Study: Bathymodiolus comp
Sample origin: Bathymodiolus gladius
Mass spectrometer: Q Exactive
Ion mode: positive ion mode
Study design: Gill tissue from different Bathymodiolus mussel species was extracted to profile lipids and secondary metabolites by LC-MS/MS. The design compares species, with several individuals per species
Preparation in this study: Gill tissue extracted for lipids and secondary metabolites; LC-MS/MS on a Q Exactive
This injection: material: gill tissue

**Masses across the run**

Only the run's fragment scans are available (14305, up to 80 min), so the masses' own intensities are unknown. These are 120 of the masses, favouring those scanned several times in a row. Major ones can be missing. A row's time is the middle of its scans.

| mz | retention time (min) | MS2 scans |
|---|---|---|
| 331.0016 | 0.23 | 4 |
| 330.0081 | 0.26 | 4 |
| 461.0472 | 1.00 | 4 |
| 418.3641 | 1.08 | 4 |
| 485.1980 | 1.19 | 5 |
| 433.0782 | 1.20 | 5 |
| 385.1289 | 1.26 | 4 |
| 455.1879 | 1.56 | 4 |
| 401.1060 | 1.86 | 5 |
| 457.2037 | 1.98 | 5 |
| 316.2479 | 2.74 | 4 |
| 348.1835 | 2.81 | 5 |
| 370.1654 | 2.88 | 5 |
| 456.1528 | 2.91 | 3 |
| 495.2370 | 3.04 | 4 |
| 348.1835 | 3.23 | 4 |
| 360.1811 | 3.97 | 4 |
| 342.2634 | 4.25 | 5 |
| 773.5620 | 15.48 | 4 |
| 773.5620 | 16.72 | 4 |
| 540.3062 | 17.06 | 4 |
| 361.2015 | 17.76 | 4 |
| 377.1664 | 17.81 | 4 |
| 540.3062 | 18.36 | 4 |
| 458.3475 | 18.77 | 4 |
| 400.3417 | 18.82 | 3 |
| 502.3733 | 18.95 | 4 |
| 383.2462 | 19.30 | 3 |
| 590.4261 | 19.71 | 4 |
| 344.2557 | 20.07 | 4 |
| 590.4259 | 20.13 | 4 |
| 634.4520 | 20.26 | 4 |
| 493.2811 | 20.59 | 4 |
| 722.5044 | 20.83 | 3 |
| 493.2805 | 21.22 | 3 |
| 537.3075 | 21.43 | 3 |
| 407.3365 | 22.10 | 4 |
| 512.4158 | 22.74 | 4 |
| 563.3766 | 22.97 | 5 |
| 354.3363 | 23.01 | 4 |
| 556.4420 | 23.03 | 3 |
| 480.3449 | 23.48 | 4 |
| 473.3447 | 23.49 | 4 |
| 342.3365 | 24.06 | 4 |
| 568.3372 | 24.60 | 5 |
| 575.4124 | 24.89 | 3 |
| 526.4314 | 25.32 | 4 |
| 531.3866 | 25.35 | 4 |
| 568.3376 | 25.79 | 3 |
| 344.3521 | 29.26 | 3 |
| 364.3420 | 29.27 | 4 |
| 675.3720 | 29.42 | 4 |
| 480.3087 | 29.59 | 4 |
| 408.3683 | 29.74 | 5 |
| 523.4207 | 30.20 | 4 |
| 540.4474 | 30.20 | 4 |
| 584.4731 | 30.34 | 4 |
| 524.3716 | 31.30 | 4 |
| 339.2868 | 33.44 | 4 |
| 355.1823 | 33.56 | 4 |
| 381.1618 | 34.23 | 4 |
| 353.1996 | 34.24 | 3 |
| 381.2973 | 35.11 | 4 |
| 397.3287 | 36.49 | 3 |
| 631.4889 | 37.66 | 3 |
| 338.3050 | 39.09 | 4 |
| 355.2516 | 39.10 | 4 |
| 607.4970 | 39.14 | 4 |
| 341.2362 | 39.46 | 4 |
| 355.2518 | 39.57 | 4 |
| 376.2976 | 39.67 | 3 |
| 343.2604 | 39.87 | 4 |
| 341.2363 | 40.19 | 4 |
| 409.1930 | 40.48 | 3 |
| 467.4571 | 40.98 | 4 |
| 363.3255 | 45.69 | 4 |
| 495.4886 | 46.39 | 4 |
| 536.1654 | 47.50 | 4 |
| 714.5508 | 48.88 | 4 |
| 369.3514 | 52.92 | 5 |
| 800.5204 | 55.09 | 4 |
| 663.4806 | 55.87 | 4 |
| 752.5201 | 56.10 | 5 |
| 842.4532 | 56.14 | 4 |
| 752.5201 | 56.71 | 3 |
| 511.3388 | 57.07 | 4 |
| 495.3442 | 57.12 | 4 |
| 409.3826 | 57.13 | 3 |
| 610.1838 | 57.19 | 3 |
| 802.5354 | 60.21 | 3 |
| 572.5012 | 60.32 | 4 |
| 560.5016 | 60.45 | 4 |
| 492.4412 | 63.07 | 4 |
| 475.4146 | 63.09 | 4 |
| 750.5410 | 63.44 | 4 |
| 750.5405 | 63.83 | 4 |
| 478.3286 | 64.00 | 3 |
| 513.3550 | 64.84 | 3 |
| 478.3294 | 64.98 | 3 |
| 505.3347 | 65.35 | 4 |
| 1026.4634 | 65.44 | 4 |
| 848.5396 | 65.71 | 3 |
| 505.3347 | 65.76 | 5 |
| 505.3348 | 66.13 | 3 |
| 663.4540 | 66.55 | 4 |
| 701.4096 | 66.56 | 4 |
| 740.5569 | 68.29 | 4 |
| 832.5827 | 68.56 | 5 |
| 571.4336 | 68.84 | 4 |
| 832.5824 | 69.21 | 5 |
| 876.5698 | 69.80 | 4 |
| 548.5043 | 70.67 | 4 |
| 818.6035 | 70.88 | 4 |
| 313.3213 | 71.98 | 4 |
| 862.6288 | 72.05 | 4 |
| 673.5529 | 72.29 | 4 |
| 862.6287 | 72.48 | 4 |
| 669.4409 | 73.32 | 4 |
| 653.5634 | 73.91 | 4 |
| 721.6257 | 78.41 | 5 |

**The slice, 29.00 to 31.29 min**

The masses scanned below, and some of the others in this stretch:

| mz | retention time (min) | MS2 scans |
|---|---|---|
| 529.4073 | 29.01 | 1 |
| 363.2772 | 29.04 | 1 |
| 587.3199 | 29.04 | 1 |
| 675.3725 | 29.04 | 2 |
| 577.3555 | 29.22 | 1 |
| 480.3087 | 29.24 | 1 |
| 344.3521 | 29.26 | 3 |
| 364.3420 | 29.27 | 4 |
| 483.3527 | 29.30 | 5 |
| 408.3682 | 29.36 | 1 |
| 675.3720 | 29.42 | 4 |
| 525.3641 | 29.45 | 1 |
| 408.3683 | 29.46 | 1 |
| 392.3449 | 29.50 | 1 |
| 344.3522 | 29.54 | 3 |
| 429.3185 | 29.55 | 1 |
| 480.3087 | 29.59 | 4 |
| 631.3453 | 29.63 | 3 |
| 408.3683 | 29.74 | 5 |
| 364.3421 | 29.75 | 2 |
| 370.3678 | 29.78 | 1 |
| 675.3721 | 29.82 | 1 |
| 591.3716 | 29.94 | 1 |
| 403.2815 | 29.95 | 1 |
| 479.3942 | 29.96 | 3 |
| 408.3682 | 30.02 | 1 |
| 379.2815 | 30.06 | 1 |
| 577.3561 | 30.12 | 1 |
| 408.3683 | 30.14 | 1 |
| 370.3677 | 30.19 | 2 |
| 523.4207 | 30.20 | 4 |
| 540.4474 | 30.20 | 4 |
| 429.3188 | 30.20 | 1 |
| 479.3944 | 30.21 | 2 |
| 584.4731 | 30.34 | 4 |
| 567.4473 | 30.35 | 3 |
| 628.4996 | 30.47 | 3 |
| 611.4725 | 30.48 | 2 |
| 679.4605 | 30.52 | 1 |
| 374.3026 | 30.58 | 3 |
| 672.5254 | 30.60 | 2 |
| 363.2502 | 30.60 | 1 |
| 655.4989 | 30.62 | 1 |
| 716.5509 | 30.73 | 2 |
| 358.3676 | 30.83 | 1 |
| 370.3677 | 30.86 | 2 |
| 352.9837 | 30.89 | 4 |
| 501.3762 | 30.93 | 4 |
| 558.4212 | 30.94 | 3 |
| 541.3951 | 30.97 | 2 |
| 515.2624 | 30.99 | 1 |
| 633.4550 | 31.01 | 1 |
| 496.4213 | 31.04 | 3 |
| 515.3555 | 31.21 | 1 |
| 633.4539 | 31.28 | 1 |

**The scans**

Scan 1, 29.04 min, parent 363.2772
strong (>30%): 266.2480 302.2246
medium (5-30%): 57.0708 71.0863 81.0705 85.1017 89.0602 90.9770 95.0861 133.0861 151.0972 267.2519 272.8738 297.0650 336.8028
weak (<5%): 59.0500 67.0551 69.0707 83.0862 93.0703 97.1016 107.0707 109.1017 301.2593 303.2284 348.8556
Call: By mass alone: 151.0972 C6H15O4+, 133.0861 C6H13O3+, 95.0861 C7H11+, 89.0602 C4H9O2+, 85.1017 C6H13+, 81.0705 C6H9+, 71.0863 C5H11+. Formula: undetermined. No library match.

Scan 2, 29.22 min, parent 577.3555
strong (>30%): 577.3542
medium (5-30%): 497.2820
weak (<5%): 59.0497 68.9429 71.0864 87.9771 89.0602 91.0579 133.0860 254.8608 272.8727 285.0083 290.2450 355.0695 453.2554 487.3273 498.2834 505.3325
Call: By mass alone: 133.0860 C6H13O3+, 89.0602 C4H9O2+, 59.0497 C3H7O+. Formula: undetermined. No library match.

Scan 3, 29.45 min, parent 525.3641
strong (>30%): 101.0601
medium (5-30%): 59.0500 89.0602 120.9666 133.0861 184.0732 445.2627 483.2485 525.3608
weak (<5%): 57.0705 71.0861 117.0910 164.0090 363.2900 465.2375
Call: C26H53O10+; most likely C26H52O10 as [M+H]+. No structure assigned.
Assigned peaks: 59.0500: C3H7O+ | 89.0602: C4H9O2+ | 101.0601: C5H9O2+ | 133.0861: C6H13O3+ | 525.3608: precursor
Chance of each structure for C26H52O10 [M+H]+: CC(=O)OCC(C)OCC(C)OCC(C)OCC(C)OCC(C)OCC(C)OCC(C)OCC(C)O (in silico) 0.07 | CC(=O)OC(C)COC(C)COC(C)COC(C)COC(C)COC(C)COC(C)COC(C)CO (in silico) 0.05 | CC(=O)OCCCOCCCOCCCOCCCOCCCOCCCOCCCOCCCO 0.04 | not listed 0.84

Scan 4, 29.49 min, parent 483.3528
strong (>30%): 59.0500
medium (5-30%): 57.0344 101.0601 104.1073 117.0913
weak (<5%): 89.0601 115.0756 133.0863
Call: Ion formula C24H51O9+; adduct and structure open.
Assigned peaks: 57.0344: C3H5O+ | 59.0500: C3H7O+ | 89.0601: C4H9O2+ | 101.0601: C5H9O2+ | 117.0913: C6H13O2+

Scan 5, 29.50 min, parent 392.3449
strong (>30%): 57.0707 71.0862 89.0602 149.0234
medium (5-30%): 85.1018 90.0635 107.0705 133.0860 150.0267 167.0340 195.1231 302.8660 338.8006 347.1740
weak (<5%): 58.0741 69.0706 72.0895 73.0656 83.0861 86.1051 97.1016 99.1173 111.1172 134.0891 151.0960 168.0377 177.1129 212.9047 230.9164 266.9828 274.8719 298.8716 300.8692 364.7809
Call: [M+H]+ of C22H46O5; a weak lead is 2-[2-[2-(2-tetradecoxyethoxy)ethoxy]ethoxy]ethanol, CCCCCCCCCCCCCCOCCOCCOCCOCCO or something close to it. What was isolated is the M+1 isotope of that ion.

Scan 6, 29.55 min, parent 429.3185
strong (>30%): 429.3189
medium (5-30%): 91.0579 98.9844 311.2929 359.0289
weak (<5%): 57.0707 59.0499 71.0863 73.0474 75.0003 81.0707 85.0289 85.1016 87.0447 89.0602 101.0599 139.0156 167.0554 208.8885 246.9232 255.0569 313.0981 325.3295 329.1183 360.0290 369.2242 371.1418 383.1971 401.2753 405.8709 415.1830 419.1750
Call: By mass alone: 101.0599 C5H9O2+, 89.0602 C4H9O2+, 87.0447 C4H7O2+, 85.1016 C6H13+, 85.0289 C4H5O2+. Formula: undetermined. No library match.

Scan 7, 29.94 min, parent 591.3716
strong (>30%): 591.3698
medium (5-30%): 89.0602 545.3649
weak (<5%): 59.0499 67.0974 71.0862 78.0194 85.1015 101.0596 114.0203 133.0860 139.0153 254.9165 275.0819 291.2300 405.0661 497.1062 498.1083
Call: By mass alone: 133.0860 C6H13O3+, 101.0596 C5H9O2+, 89.0602 C4H9O2+, 85.1015 C6H13+, 71.0862 C5H11+. Formula: undetermined. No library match.

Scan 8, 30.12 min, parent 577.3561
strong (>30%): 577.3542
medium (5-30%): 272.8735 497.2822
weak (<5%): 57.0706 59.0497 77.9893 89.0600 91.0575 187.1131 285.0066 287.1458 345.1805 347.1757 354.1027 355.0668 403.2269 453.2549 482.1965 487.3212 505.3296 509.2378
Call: By mass alone: 89.0600 C4H9O2+, 59.0497 C3H7O+. Formula: undetermined. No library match.

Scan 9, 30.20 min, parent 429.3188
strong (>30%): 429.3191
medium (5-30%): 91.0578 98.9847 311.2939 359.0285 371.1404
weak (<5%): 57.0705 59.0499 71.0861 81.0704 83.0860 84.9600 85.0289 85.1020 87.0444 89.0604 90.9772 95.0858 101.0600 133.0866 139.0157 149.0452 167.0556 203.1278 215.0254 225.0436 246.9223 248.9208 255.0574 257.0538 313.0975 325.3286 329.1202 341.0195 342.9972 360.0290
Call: By mass alone: 149.0452 C5H9O5+, 133.0866 C6H13O3+, 101.0600 C5H9O2+, 95.0858 C7H11+, 89.0604 C4H9O2+, 87.0444 C4H7O2+, 85.1020 C6H13+, 85.0289 C4H5O2+, 83.0860 C6H11+, 81.0704 C6H9+, 71.0861 C5H11+, 57.0705 C4H9+. Formula: undetermined. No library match.

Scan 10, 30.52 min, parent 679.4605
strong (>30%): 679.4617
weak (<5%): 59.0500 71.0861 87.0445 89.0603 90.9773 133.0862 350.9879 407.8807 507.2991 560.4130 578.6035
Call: Ion formula C33H68NaO12+; adduct and structure open. Another ion of the same compound would help confirm this.
Assigned peaks: 59.0500: C3H7O+ | 71.0861: C5H11+ | 87.0445: C4H7O2+ | 89.0603: C4H9O2+ | 133.0862: C6H13O3+ | 679.4617: precursor

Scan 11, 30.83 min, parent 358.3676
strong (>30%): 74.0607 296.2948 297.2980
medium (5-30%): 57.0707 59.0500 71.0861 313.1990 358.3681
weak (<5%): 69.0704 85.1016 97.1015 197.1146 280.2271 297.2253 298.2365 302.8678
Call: C22H48NO2+; most likely C22H47NO2 as [M+H]+. No structure assigned.

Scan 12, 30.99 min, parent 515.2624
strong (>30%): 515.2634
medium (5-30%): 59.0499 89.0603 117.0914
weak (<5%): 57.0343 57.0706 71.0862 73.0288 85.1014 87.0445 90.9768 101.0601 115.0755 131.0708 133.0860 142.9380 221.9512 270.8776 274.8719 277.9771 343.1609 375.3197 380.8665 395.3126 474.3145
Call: By mass alone: 131.0708 C6H11O3+, 117.0914 C6H13O2+, 115.0755 C6H11O2+, 101.0601 C5H9O2+, 89.0603 C4H9O2+, 87.0445 C4H7O2+, 71.0862 C5H11+. Formula: undetermined. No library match.

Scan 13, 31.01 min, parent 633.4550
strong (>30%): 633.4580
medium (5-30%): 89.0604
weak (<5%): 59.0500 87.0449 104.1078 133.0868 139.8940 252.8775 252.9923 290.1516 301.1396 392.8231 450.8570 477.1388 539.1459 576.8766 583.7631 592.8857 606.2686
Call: [M+Na]+ of C32H66O10; a weak lead is CCCCCCCCCCCCCCOCCOCCOCCOCCOCCOCCOCCOCCOCCO or something close to it.
Assigned peaks: 59.0500: C3H7O+ | 87.0449: C4H7O2+ | 89.0604: C4H9O2+ | 133.0868: C6H13O3+ | 633.4580: precursor

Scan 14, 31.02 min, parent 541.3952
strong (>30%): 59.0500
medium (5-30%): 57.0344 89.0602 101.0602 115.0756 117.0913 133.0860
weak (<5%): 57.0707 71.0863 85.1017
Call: [M+H]+ of C27H56O10; best candidate, uncertain: PPG (9), CC(O)COC(C)COC(C)COC(C)COC(C)COC(C)COC(C)COC(C)COC(C)CO. Class: Organooxygen compounds.
Assigned peaks: 57.0344: C3H5O+ | 57.0707: C4H9+ | 59.0500: C3H7O+ | 71.0863: C5H11+ | 85.1017: C6H13+ | 89.0602: C4H9O2+ | 101.0602: C5H9O2+ | 115.0756: C6H11O2+ | 117.0913: C6H13O2+ | 133.0860: C6H13O3+
Chance of each structure for C27H56O10 [M+H]+: PPG (9), CC(O)COC(C)COC(C)COC(C)COC(C)COC(C)COC(C)COC(C)COC(C)CO 0.50 | not listed 0.50

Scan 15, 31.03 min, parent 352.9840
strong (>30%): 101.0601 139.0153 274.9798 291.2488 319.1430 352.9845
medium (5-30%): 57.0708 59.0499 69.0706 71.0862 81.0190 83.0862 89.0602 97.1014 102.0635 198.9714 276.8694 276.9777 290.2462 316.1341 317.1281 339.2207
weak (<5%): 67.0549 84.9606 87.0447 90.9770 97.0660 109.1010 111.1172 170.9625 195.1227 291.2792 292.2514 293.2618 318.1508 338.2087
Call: By mass alone: 101.0601 C5H9O2+, 97.1014 C7H13+, 89.0602 C4H9O2+, 83.0862 C6H11+, 71.0862 C5H11+, 69.0706 C5H9+. Formula: undetermined. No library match.

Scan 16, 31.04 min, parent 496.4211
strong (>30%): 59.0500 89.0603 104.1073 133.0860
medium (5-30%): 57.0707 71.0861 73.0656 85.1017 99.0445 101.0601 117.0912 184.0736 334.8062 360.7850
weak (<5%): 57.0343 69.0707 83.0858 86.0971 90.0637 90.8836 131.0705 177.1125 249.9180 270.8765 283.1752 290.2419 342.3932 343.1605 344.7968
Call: Best ion formula, uncertain: C26H58NO7+.
Assigned peaks: 57.0707: C4H9+ | 59.0500: C3H7O+ | 71.0861: C5H11+ | 73.0656: C4H9O+ | 85.1017: C6H13+ | 99.0445: C5H7O2+ | 101.0601: C5H9O2+ | 117.0912: C6H13O2+

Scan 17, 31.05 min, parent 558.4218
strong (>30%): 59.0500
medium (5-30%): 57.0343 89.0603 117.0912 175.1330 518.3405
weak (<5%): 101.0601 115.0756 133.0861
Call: [M+NH4]+ of C27H56O10; best candidate, uncertain: PPG (9), CC(O)COC(C)COC(C)COC(C)COC(C)COC(C)COC(C)COC(C)COC(C)CO. Class: Organooxygen compounds.
Assigned peaks: 57.0343: C3H5O+ | 59.0500: C3H7O+ | 89.0603: C4H9O2+ | 115.0756: C6H11O2+ | 117.0912: C6H13O2+ | 175.1330: C9H19O3+
Chance of each structure for C27H56O10 [M+NH4]+: PPG (9), CC(O)COC(C)COC(C)COC(C)COC(C)COC(C)COC(C)COC(C)COC(C)CO 0.58 | not listed 0.42

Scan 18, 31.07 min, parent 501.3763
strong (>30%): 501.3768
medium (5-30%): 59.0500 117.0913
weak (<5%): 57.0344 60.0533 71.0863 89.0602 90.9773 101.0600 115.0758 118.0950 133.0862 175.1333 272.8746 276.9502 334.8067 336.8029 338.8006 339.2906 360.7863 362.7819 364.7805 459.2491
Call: Best ion formula, uncertain: C26H54NaO7+.
Assigned peaks: 57.0344: C3H5O+ | 59.0500: C3H7O+ | 115.0758: C6H11O2+ | 117.0913: C6H13O2+ | 175.1333: C9H19O3+ | 501.3768: precursor
Chance of each structure for C26H54O7 [M+Na]+: CCCCCCCCOCC(C)OCC(C)OCC(C)OCC(C)OCC(C)OCC(C)O (in silico) 0.12 | CCCCCCCCOC(C)COC(C)COC(C)COC(C)COC(C)COC(C)CO 0.10 | CCCCOCC(C)OCC(C)OCC(C)OCC(C)OCC(C)OCC(C)OCCCC 0.04 | not listed 0.74

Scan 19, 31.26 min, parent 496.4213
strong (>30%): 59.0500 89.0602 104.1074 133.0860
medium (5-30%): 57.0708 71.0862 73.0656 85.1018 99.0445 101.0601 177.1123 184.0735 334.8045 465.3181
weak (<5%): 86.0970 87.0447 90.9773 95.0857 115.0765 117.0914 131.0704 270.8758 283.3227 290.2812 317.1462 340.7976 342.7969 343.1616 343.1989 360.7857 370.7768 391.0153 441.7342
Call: Best ion formula, uncertain: C26H58NO7+.
Assigned peaks: 57.0708: C4H9+ | 59.0500: C3H7O+ | 71.0862: C5H11+ | 73.0656: C4H9O+ | 85.1018: C6H13+ | 87.0447: C4H7O2+ | 99.0445: C5H7O2+ | 101.0601: C5H9O2+

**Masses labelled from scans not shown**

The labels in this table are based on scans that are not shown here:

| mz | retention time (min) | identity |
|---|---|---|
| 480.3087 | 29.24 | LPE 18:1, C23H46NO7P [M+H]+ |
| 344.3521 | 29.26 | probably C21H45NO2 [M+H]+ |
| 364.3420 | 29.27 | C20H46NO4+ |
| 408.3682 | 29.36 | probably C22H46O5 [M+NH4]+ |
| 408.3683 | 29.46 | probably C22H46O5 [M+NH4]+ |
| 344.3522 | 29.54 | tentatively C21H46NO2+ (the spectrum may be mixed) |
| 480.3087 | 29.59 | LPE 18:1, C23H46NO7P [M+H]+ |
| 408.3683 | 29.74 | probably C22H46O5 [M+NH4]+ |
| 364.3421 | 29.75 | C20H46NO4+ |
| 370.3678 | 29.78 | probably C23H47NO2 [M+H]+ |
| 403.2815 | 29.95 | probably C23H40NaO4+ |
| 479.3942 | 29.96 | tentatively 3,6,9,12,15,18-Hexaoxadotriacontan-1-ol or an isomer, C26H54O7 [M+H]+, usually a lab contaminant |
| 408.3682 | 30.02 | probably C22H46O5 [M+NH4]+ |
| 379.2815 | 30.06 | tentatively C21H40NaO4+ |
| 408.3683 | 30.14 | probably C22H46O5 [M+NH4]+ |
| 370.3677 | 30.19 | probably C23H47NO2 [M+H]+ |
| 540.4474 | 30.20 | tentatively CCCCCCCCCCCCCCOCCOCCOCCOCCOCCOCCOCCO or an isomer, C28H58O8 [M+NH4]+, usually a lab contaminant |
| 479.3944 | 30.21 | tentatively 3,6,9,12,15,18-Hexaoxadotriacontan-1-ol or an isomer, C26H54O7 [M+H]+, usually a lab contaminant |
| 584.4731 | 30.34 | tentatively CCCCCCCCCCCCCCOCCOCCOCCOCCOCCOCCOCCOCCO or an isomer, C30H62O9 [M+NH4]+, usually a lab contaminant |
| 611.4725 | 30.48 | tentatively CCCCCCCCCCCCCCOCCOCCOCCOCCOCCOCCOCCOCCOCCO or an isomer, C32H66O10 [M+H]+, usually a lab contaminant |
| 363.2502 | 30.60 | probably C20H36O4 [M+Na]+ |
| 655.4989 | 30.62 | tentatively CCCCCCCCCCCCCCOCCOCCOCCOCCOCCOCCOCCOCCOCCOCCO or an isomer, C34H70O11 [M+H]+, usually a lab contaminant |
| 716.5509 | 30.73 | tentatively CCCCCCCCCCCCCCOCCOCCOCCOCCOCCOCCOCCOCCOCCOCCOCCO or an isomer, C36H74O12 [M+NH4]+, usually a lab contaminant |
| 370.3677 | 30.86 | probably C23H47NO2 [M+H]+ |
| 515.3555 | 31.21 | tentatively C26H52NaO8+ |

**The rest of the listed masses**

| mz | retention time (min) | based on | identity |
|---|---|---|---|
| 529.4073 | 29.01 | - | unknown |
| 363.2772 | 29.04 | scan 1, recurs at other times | unknown (perhaps background, or a peak's tail) |
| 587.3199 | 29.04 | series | likely a PEG-type polymer or detergent, in a series 44.026 Da apart in neutral mass |
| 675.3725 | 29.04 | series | likely a PEG-type polymer or detergent, in a series 44.026 Da apart in neutral mass |
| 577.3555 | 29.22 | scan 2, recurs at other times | unknown (perhaps background, or a peak's tail) |
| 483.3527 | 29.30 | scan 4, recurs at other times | C24H51O9+ (perhaps background, or a peak's tail) |
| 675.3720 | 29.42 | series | likely a PEG-type polymer or detergent, in a series 44.026 Da apart in neutral mass |
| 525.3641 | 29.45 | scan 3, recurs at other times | probably C26H52O10 [M+H]+ (perhaps background, or a peak's tail) |
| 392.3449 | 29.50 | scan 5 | perhaps an isotope peak of C22H47O5+ |
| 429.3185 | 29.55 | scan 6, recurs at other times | unknown (perhaps background, or a peak's tail) |
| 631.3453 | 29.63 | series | likely a PEG-type polymer or detergent, in a series 44.026 Da apart in neutral mass |
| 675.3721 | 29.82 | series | likely a PEG-type polymer or detergent, in a series 44.026 Da apart in neutral mass |
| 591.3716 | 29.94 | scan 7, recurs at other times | unknown (perhaps background, or a peak's tail) |
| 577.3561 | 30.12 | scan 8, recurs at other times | unknown (perhaps background, or a peak's tail) |
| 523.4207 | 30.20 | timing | probably [M+H]+ of the molecule that gives 540.4474 (tentatively CCCCCCCCCCCCCCOCCOCCOCCOCCOCCOCCOCCO or an isomer), usually a lab contaminant |
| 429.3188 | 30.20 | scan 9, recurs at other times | unknown (perhaps background, or a peak's tail) |
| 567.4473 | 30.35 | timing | probably [M+H]+ of the molecule that gives 584.4731 (tentatively CCCCCCCCCCCCCCOCCOCCOCCOCCOCCOCCOCCOCCO or an isomer), usually a lab contaminant |
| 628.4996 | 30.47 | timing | probably [M+NH4]+ of the molecule that gives 611.4725 (tentatively CCCCCCCCCCCCCCOCCOCCOCCOCCOCCOCCOCCOCCOCCO or an isomer), usually a lab contaminant |
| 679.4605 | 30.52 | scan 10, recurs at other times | probably C33H68NaO12+ (perhaps background, or a peak's tail) |
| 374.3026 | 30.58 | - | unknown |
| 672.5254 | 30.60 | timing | probably [M+NH4]+ of the molecule that gives 655.4989 (C34H70O11), usually a lab contaminant |
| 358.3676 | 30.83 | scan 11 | probably C22H47NO2 [M+H]+ |
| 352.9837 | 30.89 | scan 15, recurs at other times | unknown (perhaps background, or a peak's tail) |
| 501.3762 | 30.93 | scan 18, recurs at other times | tentatively C26H54NaO7+ (perhaps background, or a peak's tail) |
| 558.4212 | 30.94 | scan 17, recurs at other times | tentatively PPG (9), C27H56O10 [M+NH4]+, usually a lab contaminant (perhaps background, or a peak's tail) |
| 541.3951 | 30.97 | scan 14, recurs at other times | tentatively PPG (9), C27H56O10 [M+H]+, usually a lab contaminant (perhaps background, or a peak's tail) |
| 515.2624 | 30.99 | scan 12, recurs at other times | unknown (perhaps background, or a peak's tail) |
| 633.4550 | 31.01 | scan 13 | tentatively CCCCCCCCCCCCCCOCCOCCOCCOCCOCCOCCOCCOCCOCCO or an isomer, C32H66O10 [M+Na]+, usually a lab contaminant |
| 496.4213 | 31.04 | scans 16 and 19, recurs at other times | tentatively C26H58NO7+ (perhaps background, or a peak's tail) |
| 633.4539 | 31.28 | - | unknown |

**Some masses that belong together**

- At 30.20 min, 2 masses probably come from one molecule, tentatively CCCCCCCCCCCCCCOCCOCCOCCOCCOCCOCCOCCO or an isomer (C28H58O8), usually a lab contaminant: 540.4474 [M+NH4]+ and 523.4207 [M+H]+.
- At 30.34 min, 2 masses probably come from one molecule, tentatively CCCCCCCCCCCCCCOCCOCCOCCOCCOCCOCCOCCOCCO or an isomer (C30H62O9), usually a lab contaminant: 584.4731 [M+NH4]+ and 567.4473 [M+H]+.
- At 30.48 min, 2 masses probably come from one molecule, tentatively CCCCCCCCCCCCCCOCCOCCOCCOCCOCCOCCOCCOCCOCCO or an isomer (C32H66O10), usually a lab contaminant: 611.4725 [M+H]+ and 628.4996 [M+NH4]+.
- At 30.62 min, 2 masses probably come from one molecule, tentatively CCCCCCCCCCCCCCOCCOCCOCCOCCOCCOCCOCCOCCOCCOCCO or an isomer (C34H70O11), usually a lab contaminant: 655.4989 [M+H]+ and 672.5254 [M+NH4]+.